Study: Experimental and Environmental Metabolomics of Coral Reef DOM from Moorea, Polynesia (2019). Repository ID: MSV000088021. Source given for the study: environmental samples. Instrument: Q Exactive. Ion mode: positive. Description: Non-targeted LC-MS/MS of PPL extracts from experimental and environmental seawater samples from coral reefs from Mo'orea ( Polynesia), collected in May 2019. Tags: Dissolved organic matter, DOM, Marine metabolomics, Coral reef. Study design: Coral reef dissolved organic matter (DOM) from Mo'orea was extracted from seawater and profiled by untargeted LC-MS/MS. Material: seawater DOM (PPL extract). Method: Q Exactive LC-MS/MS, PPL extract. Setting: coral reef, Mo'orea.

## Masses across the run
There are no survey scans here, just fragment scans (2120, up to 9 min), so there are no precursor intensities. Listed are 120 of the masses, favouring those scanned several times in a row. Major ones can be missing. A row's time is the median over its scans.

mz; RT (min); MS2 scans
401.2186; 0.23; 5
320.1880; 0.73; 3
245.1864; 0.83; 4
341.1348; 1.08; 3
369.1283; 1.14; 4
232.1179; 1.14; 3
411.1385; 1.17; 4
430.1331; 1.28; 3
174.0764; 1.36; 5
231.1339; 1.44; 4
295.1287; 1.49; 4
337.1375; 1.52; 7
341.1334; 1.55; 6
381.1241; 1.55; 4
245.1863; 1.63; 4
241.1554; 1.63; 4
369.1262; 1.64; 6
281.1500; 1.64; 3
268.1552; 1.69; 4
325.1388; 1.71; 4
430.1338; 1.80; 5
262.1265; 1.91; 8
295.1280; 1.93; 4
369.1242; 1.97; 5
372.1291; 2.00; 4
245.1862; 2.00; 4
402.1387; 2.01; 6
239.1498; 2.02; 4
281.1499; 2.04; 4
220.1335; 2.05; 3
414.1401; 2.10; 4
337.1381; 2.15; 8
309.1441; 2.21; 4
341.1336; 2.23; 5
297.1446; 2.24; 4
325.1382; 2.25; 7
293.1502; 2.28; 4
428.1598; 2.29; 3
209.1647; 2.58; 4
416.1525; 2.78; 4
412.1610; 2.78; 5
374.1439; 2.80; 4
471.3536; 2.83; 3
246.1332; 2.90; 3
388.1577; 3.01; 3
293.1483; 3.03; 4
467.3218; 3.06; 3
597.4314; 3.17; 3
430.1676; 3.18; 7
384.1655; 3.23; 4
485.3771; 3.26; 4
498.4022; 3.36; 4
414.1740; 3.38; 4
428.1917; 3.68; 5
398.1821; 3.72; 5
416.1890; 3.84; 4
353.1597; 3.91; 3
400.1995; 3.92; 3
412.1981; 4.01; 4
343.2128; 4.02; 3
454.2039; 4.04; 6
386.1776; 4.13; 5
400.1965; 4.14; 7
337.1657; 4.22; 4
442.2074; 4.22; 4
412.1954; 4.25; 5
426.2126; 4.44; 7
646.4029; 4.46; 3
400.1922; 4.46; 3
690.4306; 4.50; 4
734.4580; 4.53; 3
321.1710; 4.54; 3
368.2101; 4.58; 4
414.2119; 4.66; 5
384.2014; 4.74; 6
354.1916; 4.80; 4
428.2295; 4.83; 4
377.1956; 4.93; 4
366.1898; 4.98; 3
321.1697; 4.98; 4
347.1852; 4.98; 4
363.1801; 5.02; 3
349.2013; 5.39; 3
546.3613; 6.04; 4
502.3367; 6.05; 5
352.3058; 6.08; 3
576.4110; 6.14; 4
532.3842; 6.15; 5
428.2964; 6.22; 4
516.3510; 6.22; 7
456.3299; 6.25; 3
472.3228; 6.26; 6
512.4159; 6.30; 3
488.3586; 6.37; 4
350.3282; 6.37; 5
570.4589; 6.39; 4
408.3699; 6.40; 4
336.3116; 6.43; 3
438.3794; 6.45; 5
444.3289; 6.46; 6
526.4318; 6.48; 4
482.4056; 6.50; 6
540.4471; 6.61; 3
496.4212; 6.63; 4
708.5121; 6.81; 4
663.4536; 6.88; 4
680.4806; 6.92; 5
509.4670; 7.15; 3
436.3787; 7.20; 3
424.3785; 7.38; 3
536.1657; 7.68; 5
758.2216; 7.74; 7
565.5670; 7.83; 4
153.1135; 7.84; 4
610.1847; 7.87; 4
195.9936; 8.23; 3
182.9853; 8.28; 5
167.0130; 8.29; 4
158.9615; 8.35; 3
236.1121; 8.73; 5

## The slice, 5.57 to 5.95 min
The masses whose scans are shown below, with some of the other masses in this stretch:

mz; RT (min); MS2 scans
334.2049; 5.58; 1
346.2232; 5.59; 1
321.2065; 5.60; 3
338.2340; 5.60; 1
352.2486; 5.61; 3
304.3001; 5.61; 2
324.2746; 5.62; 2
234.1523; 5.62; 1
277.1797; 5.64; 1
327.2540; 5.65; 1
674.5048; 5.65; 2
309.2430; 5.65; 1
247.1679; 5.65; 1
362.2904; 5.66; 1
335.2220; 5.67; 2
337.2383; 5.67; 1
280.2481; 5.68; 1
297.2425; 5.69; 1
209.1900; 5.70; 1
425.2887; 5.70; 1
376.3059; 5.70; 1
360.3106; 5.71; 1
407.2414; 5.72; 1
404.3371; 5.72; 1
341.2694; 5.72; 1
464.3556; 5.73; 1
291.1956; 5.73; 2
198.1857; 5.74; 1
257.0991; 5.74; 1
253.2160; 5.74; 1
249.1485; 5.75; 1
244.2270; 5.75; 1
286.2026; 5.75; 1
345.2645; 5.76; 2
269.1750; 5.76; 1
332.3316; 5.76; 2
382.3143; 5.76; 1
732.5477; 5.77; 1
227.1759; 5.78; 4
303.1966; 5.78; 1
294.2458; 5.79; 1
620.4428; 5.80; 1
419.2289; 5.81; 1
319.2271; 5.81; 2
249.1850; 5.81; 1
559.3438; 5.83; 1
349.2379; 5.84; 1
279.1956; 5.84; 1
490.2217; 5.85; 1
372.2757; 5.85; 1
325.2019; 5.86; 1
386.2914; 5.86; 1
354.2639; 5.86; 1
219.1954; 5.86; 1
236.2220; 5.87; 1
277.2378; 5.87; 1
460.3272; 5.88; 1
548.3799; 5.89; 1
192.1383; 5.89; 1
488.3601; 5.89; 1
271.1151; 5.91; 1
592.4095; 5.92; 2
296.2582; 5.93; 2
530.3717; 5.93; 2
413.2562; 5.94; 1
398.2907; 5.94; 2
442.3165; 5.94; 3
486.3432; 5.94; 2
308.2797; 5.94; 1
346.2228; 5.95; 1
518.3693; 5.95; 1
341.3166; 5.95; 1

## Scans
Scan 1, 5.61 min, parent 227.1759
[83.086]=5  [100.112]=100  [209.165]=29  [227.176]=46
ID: The ion is C12H23N2O2+.
Fragment ions:
227.176 precursor
209.165 C12H21N2O+ (loss of H2O)
100.112 C6H14N+
83.086 C6H11+

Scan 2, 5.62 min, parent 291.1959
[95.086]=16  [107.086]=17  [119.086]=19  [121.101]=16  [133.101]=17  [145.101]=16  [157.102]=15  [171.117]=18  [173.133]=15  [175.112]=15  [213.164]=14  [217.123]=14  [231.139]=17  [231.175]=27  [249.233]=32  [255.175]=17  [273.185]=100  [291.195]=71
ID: Ion C18H27O3+, likely [M+H]+ of C18H26O3; structure open.
Fragment ions:
291.195 precursor
273.185 C18H25O2+ (loss of H2O)
255.175 C18H23O+ (loss of 2 H2O)
231.175 C16H23O+ (loss of C2H4O2)
231.139 C15H19O2+ (loss of C3H8O)
217.123 C14H17O2+ (loss of C4H10O)
213.164 C16H21+ (loss of C2H6O3)
175.112 C12H15O+
173.133 C13H17+
171.117 C13H15+
157.102 C12H13+
145.101 C11H13+
133.101 C10H13+
121.101 C9H13+
119.086 C9H11+
107.086 C8H11+
95.086 C7H11+

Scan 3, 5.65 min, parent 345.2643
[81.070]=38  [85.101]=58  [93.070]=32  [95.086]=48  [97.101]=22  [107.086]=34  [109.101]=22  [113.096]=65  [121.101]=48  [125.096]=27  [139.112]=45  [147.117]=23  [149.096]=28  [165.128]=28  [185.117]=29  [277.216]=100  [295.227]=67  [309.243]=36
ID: Tentatively the lipid FA 18:1;O3 methyl ester (C19H36O5, [M+H]+).
Fragment ions:
309.243 C19H33O3+ (loss of 2 H2O)
295.227 C18H31O3+
277.216 C18H29O2+
185.117 C10H17O3+
165.128 C11H17O+
149.096 C10H13O+
147.117 C11H15+
139.112 C9H15O+
125.096 C8H13O+
121.101 C9H13+
113.096 C7H13O+
109.101 C8H13+
107.086 C8H11+
97.101 C7H13+
95.086 C7H11+
93.070 C7H9+
85.101 C6H13+
81.070 C6H9+

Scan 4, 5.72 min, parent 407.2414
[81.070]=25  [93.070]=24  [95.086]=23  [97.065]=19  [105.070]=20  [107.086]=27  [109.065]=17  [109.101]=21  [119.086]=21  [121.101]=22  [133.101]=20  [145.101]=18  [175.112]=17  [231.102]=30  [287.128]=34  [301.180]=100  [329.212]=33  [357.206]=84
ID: Ion C23H35O6+, likely [M+H]+ of C23H34O6; structure open.
Fragment ions:
357.206 C22H29O4+
329.212 C21H29O3+ (loss of C2H6O3)
301.180 C19H25O3+
231.102 C14H15O3+
175.112 C12H15O+
145.101 C11H13+
133.101 C10H13+
121.101 C9H13+
119.086 C9H11+
109.101 C8H13+
109.065 C7H9O+
107.086 C8H11+
105.070 C8H9+
97.065 C6H9O+
95.086 C7H11+
93.070 C7H9+
81.070 C6H9+

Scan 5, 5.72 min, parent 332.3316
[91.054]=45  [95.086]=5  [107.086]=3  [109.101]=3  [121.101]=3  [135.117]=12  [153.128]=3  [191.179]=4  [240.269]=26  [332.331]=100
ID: Benzyl-dimethyl-tetradecylammonium, CCCCCCCCCCCCCC[N+](C)(C)Cc1ccccc1 or a close isomer (C23H42N, [M]+).
Fragment ions:
332.331 precursor
240.269 C16H34N+ (loss of C7H8)
191.179 C14H23+
135.117 C10H15+
121.101 C9H13+
109.101 C8H13+
107.086 C8H11+
95.086 C7H11+
91.054 C7H7+

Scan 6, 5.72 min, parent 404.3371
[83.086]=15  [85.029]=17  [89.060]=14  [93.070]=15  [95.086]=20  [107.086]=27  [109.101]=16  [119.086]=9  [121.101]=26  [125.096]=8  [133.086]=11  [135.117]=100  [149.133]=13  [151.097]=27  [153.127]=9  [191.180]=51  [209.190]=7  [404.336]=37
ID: Candidate ion formulas, none certain: C22H46NO5+, score 0.84. Under C22H46NO5+: fragments: 209.190 C14H25O+, 191.180 C14H23+, 153.127 C10H17O+, 151.097 C6H15O4+, 149.133 C11H17+, 135.117 C10H15+, 125.096 C8H13O+, 121.101 C9H13+, 119.086 C9H11+, 109.101 C8H13+, 107.086 C8H11+, 95.086 C7H11+, 93.070 C7H9+, 85.029 C4H5O2+, 83.086 C6H11+. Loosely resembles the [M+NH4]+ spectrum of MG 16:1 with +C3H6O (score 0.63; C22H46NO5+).

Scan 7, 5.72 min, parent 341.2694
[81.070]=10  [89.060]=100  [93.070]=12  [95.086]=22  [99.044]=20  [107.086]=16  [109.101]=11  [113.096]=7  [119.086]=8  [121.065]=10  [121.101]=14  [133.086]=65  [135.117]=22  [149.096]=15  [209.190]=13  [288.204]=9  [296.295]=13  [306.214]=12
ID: Tentatively 3-[(Z)-tetradec-9-enoyl]oxyhexanoic acid, CCCCC=CCCCCCCCC(=O)OC(CCC)CC(=O)O or a related isomer (C20H36O4, [M+H]+).
Fragment ions:
209.190 C14H25O+
149.096 C10H13O+
135.117 C10H15+
121.101 C9H13+
121.065 C8H9O+
119.086 C9H11+
113.096 C7H13O+
109.101 C8H13+
107.086 C8H11+
99.044 C5H7O2+
95.086 C7H11+
93.070 C7H9+
81.070 C6H9+
Chance of each structure for C20H36O4 [M+H]+:
3-[(Z)-tetradec-9-enoyl]oxyhexanoic acid, CCCCC=CCCCCCCCC(=O)OC(CCC)CC(=O)O: 20%
none of these: 80%

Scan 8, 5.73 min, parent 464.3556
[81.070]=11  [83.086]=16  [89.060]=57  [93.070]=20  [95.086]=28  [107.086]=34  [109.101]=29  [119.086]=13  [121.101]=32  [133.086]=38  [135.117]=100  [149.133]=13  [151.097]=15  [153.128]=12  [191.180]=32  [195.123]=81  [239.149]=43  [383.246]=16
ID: Ion C24H50NO7+, likely [M+NH4]+ of C24H46O7; structure open.
Fragment ions:
239.149 C10H23O6+
195.123 C8H19O5+
191.180 C14H23+
153.128 C10H17O+
151.097 C6H15O4+
149.133 C11H17+
135.117 C10H15+
121.101 C9H13+
119.086 C9H11+
109.101 C8H13+
107.086 C8H11+
95.086 C7H11+
93.070 C7H9+
83.086 C6H11+
81.070 C6H9+

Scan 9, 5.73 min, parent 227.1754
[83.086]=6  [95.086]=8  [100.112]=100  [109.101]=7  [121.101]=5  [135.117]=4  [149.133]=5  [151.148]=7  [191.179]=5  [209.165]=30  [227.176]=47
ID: The ion is C12H23N2O2+.
Fragment ions:
227.176 precursor
209.165 C12H21N2O+ (loss of H2O)
151.148 C11H19+ (loss of CH4N2O2)
149.133 C11H17+ (loss of CH6N2O2)
135.117 C10H15+ (loss of C2H8N2O2)
121.101 C9H13+
109.101 C8H13+
100.112 C6H14N+
95.086 C7H11+
83.086 C6H11+

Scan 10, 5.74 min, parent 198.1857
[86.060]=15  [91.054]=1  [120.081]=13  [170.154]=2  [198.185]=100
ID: Ion C12H24NO+, likely [M+H]+ of C12H23NO; structure open.
Fragment ions:
198.185 precursor
170.154 C10H20NO+ (loss of C2H4)
91.054 C7H7+
86.060 C4H8NO+
Chance of each structure for C12H23NO [M+H]+:
Azacyclotridecan-2-one, O=C1CCCCCCCCCCCN1: 16%
none of these: 84%

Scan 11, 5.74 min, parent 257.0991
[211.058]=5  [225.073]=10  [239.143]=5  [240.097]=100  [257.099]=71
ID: Ion C16H17OS+, likely [M+H]+ of C16H16OS; structure open.
Fragment ions:
257.099 precursor
240.097 C16H16S+•
225.073 C15H13S+ (loss of CH4O)
211.058 C14H11S+ (loss of C2H6O)
Chance of each structure for C16H16OS [M+H]+:
3-ethyl-8-methyl-6H-benzo[c]thiochromene 5-oxide, CCc1ccc2c(c1)S(=O)Cc1cc(C)ccc1-2: 4%
2,9,9-trimethylthioxanthene 10-oxide, Cc1ccc2c(c1)C(C)(C)c1ccccc1S2=O: 3%
CCc1ccc2c(c1)S(=O)c1cc(CC)ccc1-2 (in silico): 3%
none of these: 90%

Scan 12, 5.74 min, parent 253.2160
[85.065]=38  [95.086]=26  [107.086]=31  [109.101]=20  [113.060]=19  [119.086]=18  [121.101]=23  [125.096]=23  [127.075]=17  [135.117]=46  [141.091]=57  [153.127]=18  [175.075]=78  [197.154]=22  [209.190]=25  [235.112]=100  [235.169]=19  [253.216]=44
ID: Ion formula probably C16H29O2+.
Fragment ions:
253.216 precursor
209.190 C14H25O+ (loss of C2H4O)
197.154 C12H21O2+ (loss of C4H8)
153.127 C10H17O+
141.091 C8H13O2+
135.117 C10H15+
127.075 C7H11O2+
125.096 C8H13O+
121.101 C9H13+
119.086 C9H11+
113.060 C6H9O2+
109.101 C8H13+
107.086 C8H11+
95.086 C7H11+
85.065 C5H9O+

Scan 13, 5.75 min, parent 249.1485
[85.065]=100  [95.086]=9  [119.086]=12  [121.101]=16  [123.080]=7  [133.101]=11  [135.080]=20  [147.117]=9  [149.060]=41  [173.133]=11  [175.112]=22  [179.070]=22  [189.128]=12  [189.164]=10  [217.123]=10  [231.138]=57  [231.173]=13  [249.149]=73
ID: The ion is C15H21O3+.
Fragment ions:
249.149 precursor
231.138 C15H19O2+ (loss of H2O)
217.123 C14H17O2+ (loss of CH4O)
189.128 C13H17O+ (loss of C2H4O2)
179.070 C10H11O3+ (loss of C5H10)
175.112 C12H15O+ (loss of C3H6O2)
173.133 C13H17+ (loss of C2H4O3)
149.060 C9H9O2+
147.117 C11H15+
135.080 C9H11O+
133.101 C10H13+
123.080 C8H11O+
121.101 C9H13+
119.086 C9H11+
95.086 C7H11+
85.065 C5H9O+

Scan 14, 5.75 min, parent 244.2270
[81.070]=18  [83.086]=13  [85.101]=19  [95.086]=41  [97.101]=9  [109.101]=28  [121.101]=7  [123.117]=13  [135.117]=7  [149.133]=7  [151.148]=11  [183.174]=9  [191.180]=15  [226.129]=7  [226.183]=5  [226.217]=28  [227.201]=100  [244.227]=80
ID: Likely N-lauroylethanolamine, CCCCCCCCCCCC(=O)NCCO or a close isomer (C14H29NO2, [M+H]+).
Fragment ions:
244.227 precursor
227.201 C14H27O2+ (loss of NH3)
226.217 C14H28NO+ (loss of H2O)
191.180 C14H23+ (loss of 2 H2O + NH3)
183.174 C12H23O+ (loss of C2H7NO)
151.148 C11H19+
149.133 C11H17+
123.117 C9H15+
121.101 C9H13+
109.101 C8H13+
97.101 C7H13+
95.086 C7H11+
85.101 C6H13+
83.086 C6H11+
81.070 C6H9+

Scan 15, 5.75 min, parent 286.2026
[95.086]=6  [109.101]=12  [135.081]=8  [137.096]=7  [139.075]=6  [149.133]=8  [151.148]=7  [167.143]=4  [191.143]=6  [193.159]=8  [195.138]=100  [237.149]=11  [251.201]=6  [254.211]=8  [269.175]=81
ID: Ion C15H28NO4+, likely [M+NH4]+ of C15H24O4; structure open.
Fragment ions:
269.175 C15H25O4+ (loss of NH3)
237.149 C14H21O3+
195.138 C12H19O2+ (loss of C3H9NO2)
193.159 C13H21O+ (loss of C2H7NO3)
191.143 C13H19O+
167.143 C11H19O+
151.148 C11H19+
149.133 C11H17+
139.075 C8H11O2+
137.096 C9H13O+
135.081 C9H11O+
109.101 C8H13+
95.086 C7H11+

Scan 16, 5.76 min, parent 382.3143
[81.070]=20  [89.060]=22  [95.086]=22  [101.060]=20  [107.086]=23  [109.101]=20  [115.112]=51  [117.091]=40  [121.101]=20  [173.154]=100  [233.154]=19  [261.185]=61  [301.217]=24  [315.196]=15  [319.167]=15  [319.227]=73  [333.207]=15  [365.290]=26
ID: By mass alone: 173.154 C10H21O2+, 121.101 C9H13+, 117.091 C6H13O2+, 115.112 C7H15O+, 109.101 C8H13+, 107.086 C8H11+, 101.060 C5H9O2+, 95.086 C7H11+, 89.060 C4H9O2+, 81.070 C6H9+. Often a marker: 89.060 (polyethylene glycol unit); isomers are possible.

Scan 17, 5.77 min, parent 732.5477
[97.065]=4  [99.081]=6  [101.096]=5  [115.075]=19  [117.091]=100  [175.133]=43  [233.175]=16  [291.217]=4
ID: [M+NH4]+ of C36H74O13, probably PPG (12), CC(O)COC(C)COC(C)COC(C)COC(C)COC(C)COC(C)COC(C)COC(C)COC(C)COC(C)COC(C)CO.
Fragment ions:
291.217 C15H31O5+
233.175 C12H25O4+
175.133 C9H19O3+
117.091 C6H13O2+
115.075 C6H11O2+
101.096 C6H13O+
99.081 C6H11O+
97.065 C6H9O+
Chance of each structure for C36H74O13 [M+NH4]+:
PPG (12), CC(O)COC(C)COC(C)COC(C)COC(C)COC(C)COC(C)COC(C)COC(C)COC(C)COC(C)COC(C)CO: 89%
none of these: 11%

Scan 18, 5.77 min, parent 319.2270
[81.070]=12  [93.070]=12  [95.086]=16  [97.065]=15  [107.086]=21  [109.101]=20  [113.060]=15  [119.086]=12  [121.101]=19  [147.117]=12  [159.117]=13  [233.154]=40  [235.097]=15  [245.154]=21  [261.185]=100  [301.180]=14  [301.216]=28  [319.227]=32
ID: The ion is C20H31O3+.
Fragment ions:
319.227 precursor
301.216 C20H29O2+ (loss of H2O)
261.185 C17H25O2+ (loss of C3H6O)
245.154 C16H21O2+ (loss of C4H10O)
233.154 C15H21O2+ (loss of C5H10O)
159.117 C12H15+
147.117 C11H15+
121.101 C9H13+
119.086 C9H11+
113.060 C6H9O2+
109.101 C8H13+
107.086 C8H11+
97.065 C6H9O+
95.086 C7H11+
93.070 C7H9+
81.070 C6H9+

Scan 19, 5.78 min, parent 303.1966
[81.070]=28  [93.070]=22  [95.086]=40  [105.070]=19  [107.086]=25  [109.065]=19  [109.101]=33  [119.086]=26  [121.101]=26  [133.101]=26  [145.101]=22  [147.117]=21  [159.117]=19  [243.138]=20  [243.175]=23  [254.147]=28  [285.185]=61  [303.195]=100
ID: The ion is C19H27O3+.
Fragment ions:
303.195 precursor
285.185 C19H25O2+ (loss of H2O)
243.175 C17H23O+ (loss of C2H4O2)
243.138 C16H19O2+ (loss of C3H8O)
159.117 C12H15+
147.117 C11H15+
145.101 C11H13+
133.101 C10H13+
121.101 C9H13+
119.086 C9H11+
109.101 C8H13+
109.065 C7H9O+
107.086 C8H11+
105.070 C8H9+
95.086 C7H11+
93.070 C7H9+
81.070 C6H9+

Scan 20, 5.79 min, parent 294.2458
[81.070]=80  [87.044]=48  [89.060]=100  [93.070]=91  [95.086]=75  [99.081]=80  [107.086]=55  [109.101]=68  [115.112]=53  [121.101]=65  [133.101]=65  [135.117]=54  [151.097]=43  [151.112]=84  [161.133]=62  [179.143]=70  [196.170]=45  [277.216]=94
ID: By mass alone: 93.070 C7H9+, 89.060 C4H9O2+, 87.044 C4H7O2+, 81.070 C6H9+. Often a marker: 89.060 (polyethylene glycol unit); isomers are possible.

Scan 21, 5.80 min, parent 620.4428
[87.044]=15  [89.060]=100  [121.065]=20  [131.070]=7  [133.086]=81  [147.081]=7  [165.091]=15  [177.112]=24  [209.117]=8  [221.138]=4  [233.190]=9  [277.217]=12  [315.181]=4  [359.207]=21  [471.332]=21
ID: By mass alone: 133.086 C6H13O3+, 131.070 C6H11O3+, 121.065 C8H9O+, 89.060 C4H9O2+, 87.044 C4H7O2+. Often a marker: 133.086 (polyethylene glycol unit), 89.060 (polyethylene glycol unit); isomers are possible.

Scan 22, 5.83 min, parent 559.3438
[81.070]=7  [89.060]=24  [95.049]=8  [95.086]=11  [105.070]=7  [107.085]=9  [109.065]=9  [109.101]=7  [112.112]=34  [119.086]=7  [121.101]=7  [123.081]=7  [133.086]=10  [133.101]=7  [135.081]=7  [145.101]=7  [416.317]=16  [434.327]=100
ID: By mass alone: 145.101 C11H13+, 135.081 C9H11O+, 133.101 C10H13+, 133.086 C6H13O3+, 123.081 C8H11O+, 121.101 C9H13+, 119.086 C9H11+, 112.112 C7H14N+, 109.101 C8H13+, 109.065 C7H9O+, 107.085 C8H11+, 105.070 C8H9+, 95.086 C7H11+, 89.060 C4H9O2+, 81.070 C6H9+. Often a marker: 89.060 (polyethylene glycol unit); isomers are possible.

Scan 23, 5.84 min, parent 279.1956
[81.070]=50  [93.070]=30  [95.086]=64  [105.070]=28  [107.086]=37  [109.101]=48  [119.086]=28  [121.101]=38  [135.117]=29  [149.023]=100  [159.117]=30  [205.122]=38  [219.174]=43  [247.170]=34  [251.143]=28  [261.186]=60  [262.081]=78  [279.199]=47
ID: The ion is C17H27O3+.
Fragment ions:
279.199 precursor
261.186 C17H25O2+ (loss of H2O)
247.170 C16H23O2+ (loss of CH4O)
219.174 C15H23O+ (loss of C2H4O2)
205.122 C13H17O2+ (loss of C4H10O)
159.117 C12H15+
135.117 C10H15+
121.101 C9H13+
119.086 C9H11+
109.101 C8H13+
107.086 C8H11+
105.070 C8H9+
95.086 C7H11+
93.070 C7H9+
81.070 C6H9+

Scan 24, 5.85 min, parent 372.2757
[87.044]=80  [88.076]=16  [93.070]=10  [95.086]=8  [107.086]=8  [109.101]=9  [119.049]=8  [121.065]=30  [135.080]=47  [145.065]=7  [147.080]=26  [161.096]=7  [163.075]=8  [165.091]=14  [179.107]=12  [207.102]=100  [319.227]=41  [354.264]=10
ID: Ion formula probably C20H38NO5+.
Fragment ions:
354.264 C20H36NO4+ (loss of H2O)
319.227 C20H31O3+ (loss of 2 H2O + NH3)
179.107 C11H15O2+
165.091 C10H13O2+
163.075 C10H11O2+
161.096 C11H13O+
147.080 C10H11O+
145.065 C10H9O+
135.080 C9H11O+
121.065 C8H9O+
119.049 C8H7O+
109.101 C8H13+
107.086 C8H11+
95.086 C7H11+
93.070 C7H9+
87.044 C4H7O2+

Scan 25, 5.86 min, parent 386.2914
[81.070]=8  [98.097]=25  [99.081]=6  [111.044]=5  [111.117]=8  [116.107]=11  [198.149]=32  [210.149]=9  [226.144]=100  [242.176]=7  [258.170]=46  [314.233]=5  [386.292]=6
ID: Ion C21H40NO5+, likely [M+H]+ of C21H39NO5; structure open.
Fragment ions:
386.292 precursor
314.233 C17H32NO4+ (loss of C4H8O)
258.170 C13H24NO4+
242.176 C13H24NO3+
226.144 C12H20NO3+
210.149 C12H20NO2+
198.149 C11H20NO2+
116.107 C6H14NO+
111.117 C8H15+
111.044 C6H7O2+
99.081 C6H11O+
98.097 C6H12N+
81.070 C6H9+

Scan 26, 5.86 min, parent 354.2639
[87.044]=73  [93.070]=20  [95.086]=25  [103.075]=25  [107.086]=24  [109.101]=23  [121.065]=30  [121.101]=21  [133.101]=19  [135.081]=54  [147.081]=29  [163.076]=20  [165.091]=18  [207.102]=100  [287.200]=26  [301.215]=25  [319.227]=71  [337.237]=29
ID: Ion C20H36NO4+, likely [M+NH4]+ of C20H32O4; structure open.
Fragment ions:
337.237 C20H33O4+ (loss of NH3)
319.227 C20H31O3+ (loss of H2O + NH3)
301.215 C20H29O2+ (loss of 2 H2O + NH3)
287.200 C19H27O2+
165.091 C10H13O2+
163.076 C10H11O2+
147.081 C10H11O+
135.081 C9H11O+
133.101 C10H13+
121.101 C9H13+
121.065 C8H9O+
109.101 C8H13+
107.086 C8H11+
103.075 C5H11O2+
95.086 C7H11+
93.070 C7H9+
87.044 C4H7O2+

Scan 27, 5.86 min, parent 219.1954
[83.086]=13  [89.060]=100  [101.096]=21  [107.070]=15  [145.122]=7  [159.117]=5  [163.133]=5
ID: Tentatively 1-[2-(2-butoxyethoxy)ethoxy]butane, CCCCOCCOCCOCCCC or a related isomer (C12H26O3, [M+H]+).
Fragment ions:
163.133 C8H19O3+ (loss of C4H8)
145.122 C8H17O2+ (loss of C4H10O)
107.070 C4H11O3+
101.096 C6H13O+
83.086 C6H11+

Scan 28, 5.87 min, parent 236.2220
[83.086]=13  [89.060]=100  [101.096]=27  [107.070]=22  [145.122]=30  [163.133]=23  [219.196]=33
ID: Elutes with scan 27, and together they fit one molecule, C12H26O3, as [M+H]+ there and [M+NH4]+ here. [M+NH4]+ of C12H26O3, probably 1-[2-(2-butoxyethoxy)ethoxy]butane, CCCCOCCOCCOCCCC. Class: Organooxygen compounds.
Fragment ions:
219.196 C12H27O3+ (loss of NH3)
163.133 C8H19O3+ (*OCCOCCOCCCC)
107.070 C4H11O3+
101.096 C6H13O+ (*CCOCCCC)
83.086 C6H11+
Chance of each structure for C12H26O3 [M+NH4]+:
1-[2-(2-butoxyethoxy)ethoxy]butane, CCCCOCCOCCOCCCC: 80%
none of these: 20%

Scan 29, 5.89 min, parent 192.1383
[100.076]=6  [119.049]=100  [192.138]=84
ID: The ion is C12H18NO+.
Fragment ions:
192.138 precursor
119.049 C8H7O+ (loss of C4H11N)
100.076 C5H10NO+ (loss of C7H8)

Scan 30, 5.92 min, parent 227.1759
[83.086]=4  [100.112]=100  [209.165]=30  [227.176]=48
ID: The ion is C12H23N2O2+.
Fragment ions:
227.176 precursor
209.165 C12H21N2O+ (loss of H2O)
100.112 C6H14N+
83.086 C6H11+

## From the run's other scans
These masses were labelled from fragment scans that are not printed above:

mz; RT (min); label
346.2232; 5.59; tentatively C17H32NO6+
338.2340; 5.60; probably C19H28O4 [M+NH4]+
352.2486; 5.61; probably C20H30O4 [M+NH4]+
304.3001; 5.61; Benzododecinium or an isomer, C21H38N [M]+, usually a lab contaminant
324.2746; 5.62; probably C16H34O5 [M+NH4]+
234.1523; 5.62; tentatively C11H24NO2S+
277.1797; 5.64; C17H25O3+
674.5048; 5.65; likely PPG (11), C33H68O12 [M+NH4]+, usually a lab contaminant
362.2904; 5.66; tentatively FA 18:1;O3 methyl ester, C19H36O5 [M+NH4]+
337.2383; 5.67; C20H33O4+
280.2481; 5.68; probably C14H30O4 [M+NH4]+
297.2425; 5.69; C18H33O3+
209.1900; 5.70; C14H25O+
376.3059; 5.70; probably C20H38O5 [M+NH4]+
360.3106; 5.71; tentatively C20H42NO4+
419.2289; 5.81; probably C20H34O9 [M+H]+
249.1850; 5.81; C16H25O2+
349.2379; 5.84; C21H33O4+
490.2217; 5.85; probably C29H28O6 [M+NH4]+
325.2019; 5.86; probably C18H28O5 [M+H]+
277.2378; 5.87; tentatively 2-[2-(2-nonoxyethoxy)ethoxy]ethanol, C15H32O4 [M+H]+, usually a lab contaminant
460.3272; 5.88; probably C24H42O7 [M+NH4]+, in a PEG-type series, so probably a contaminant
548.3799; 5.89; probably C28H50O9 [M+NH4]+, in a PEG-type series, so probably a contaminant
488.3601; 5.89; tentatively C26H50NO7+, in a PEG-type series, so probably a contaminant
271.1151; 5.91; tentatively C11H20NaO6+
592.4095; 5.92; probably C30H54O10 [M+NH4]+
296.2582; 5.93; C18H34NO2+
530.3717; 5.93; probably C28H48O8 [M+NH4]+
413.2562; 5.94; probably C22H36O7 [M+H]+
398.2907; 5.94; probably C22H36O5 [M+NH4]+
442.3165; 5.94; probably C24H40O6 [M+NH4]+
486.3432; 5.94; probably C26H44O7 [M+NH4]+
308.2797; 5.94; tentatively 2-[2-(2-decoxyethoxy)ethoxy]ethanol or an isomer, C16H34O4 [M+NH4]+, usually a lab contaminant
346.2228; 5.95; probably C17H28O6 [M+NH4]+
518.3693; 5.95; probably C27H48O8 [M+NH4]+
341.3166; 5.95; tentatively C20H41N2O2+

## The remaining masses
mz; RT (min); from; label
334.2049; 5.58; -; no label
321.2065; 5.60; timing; probably [M+H]+ of the molecule that gives 338.2340 (C19H28O4)
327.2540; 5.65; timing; probably [M+H-H2O]+ of the molecule that gives 362.2904 (tentatively FA 18:1;O3 methyl ester)
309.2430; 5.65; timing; probably [M+H-2H2O]+ of the molecule that gives 362.2904 (tentatively FA 18:1;O3 methyl ester)
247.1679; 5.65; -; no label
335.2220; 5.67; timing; probably [M+H]+ of the molecule that gives 352.2486 (C20H30O4)
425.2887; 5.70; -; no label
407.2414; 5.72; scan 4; probably C23H34O6 [M+H]+
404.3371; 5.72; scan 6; no label
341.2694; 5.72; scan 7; tentatively 3-[(Z)-tetradec-9-enoyl]oxyhexanoic acid or an isomer, C20H36O4 [M+H]+
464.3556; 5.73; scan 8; probably C24H46O7 [M+NH4]+
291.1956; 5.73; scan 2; probably C18H26O3 [M+H]+
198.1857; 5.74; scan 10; probably C12H23NO [M+H]+
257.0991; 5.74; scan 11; probably C16H16OS [M+H]+
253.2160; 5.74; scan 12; tentatively C16H29O2+
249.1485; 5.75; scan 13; C15H21O3+
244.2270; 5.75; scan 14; likely N-lauroylethanolamine or an isomer, C14H29NO2 [M+H]+
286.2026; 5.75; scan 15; probably C15H24O4 [M+NH4]+
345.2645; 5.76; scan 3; tentatively FA 18:1;O3 methyl ester, C19H36O5 [M+H]+
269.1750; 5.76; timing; probably [M+H]+ of the molecule that gives 286.2026 (C15H24O4)
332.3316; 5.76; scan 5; Benzyl-dimethyl-tetradecylammonium or an isomer, C23H42N [M]+, usually a lab contaminant
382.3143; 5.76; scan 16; no label
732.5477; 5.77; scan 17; likely PPG (12), C36H74O13 [M+NH4]+, usually a lab contaminant
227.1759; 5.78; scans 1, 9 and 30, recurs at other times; C12H23N2O2+ (perhaps background, or a peak's tail)
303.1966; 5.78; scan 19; C19H27O3+
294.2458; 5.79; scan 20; no label
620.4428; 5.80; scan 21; no label
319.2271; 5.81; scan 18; C20H31O3+
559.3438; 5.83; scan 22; no label
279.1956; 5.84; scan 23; C17H27O3+
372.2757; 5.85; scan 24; tentatively C20H38NO5+, in a PEG-type series, so probably a contaminant
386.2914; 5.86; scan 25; probably C21H39NO5 [M+H]+
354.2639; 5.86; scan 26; probably C20H32O4 [M+NH4]+
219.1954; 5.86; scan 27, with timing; probably [M+H]+ of the molecule that gives 236.2220 (likely 1-[2-(2-butoxyethoxy)ethoxy]butane), usually a lab contaminant
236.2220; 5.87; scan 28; likely 1-[2-(2-butoxyethoxy)ethoxy]butane, C12H26O3 [M+NH4]+, usually a lab contaminant
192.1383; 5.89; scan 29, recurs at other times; C12H18NO+ (perhaps background, or a peak's tail)

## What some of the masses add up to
- At 5.60 min, 2 masses probably come from one molecule, C19H28O4: 338.2340 [M+NH4]+ and 321.2065 [M+H]+.
- At 5.61 min, 2 masses probably come from one molecule, C20H30O4: 352.2486 [M+NH4]+ and 335.2220 [M+H]+.
- At 5.66 min, 3 masses probably come from one molecule, tentatively FA 18:1;O3 methyl ester (C19H36O5): 362.2904 [M+NH4]+, 327.2540 [M+H-H2O]+ and 309.2430 [M+H-2H2O]+.
- At 5.75 min, 2 masses probably come from one molecule, C15H24O4: 286.2026 [M+NH4]+ and 269.1750 [M+H]+.
- At 5.87 min, 2 masses probably come from one molecule, likely 1-[2-(2-butoxyethoxy)ethoxy]butane (C12H26O3), usually a lab contaminant: 236.2220 [M+NH4]+ and 219.1954 [M+H]+.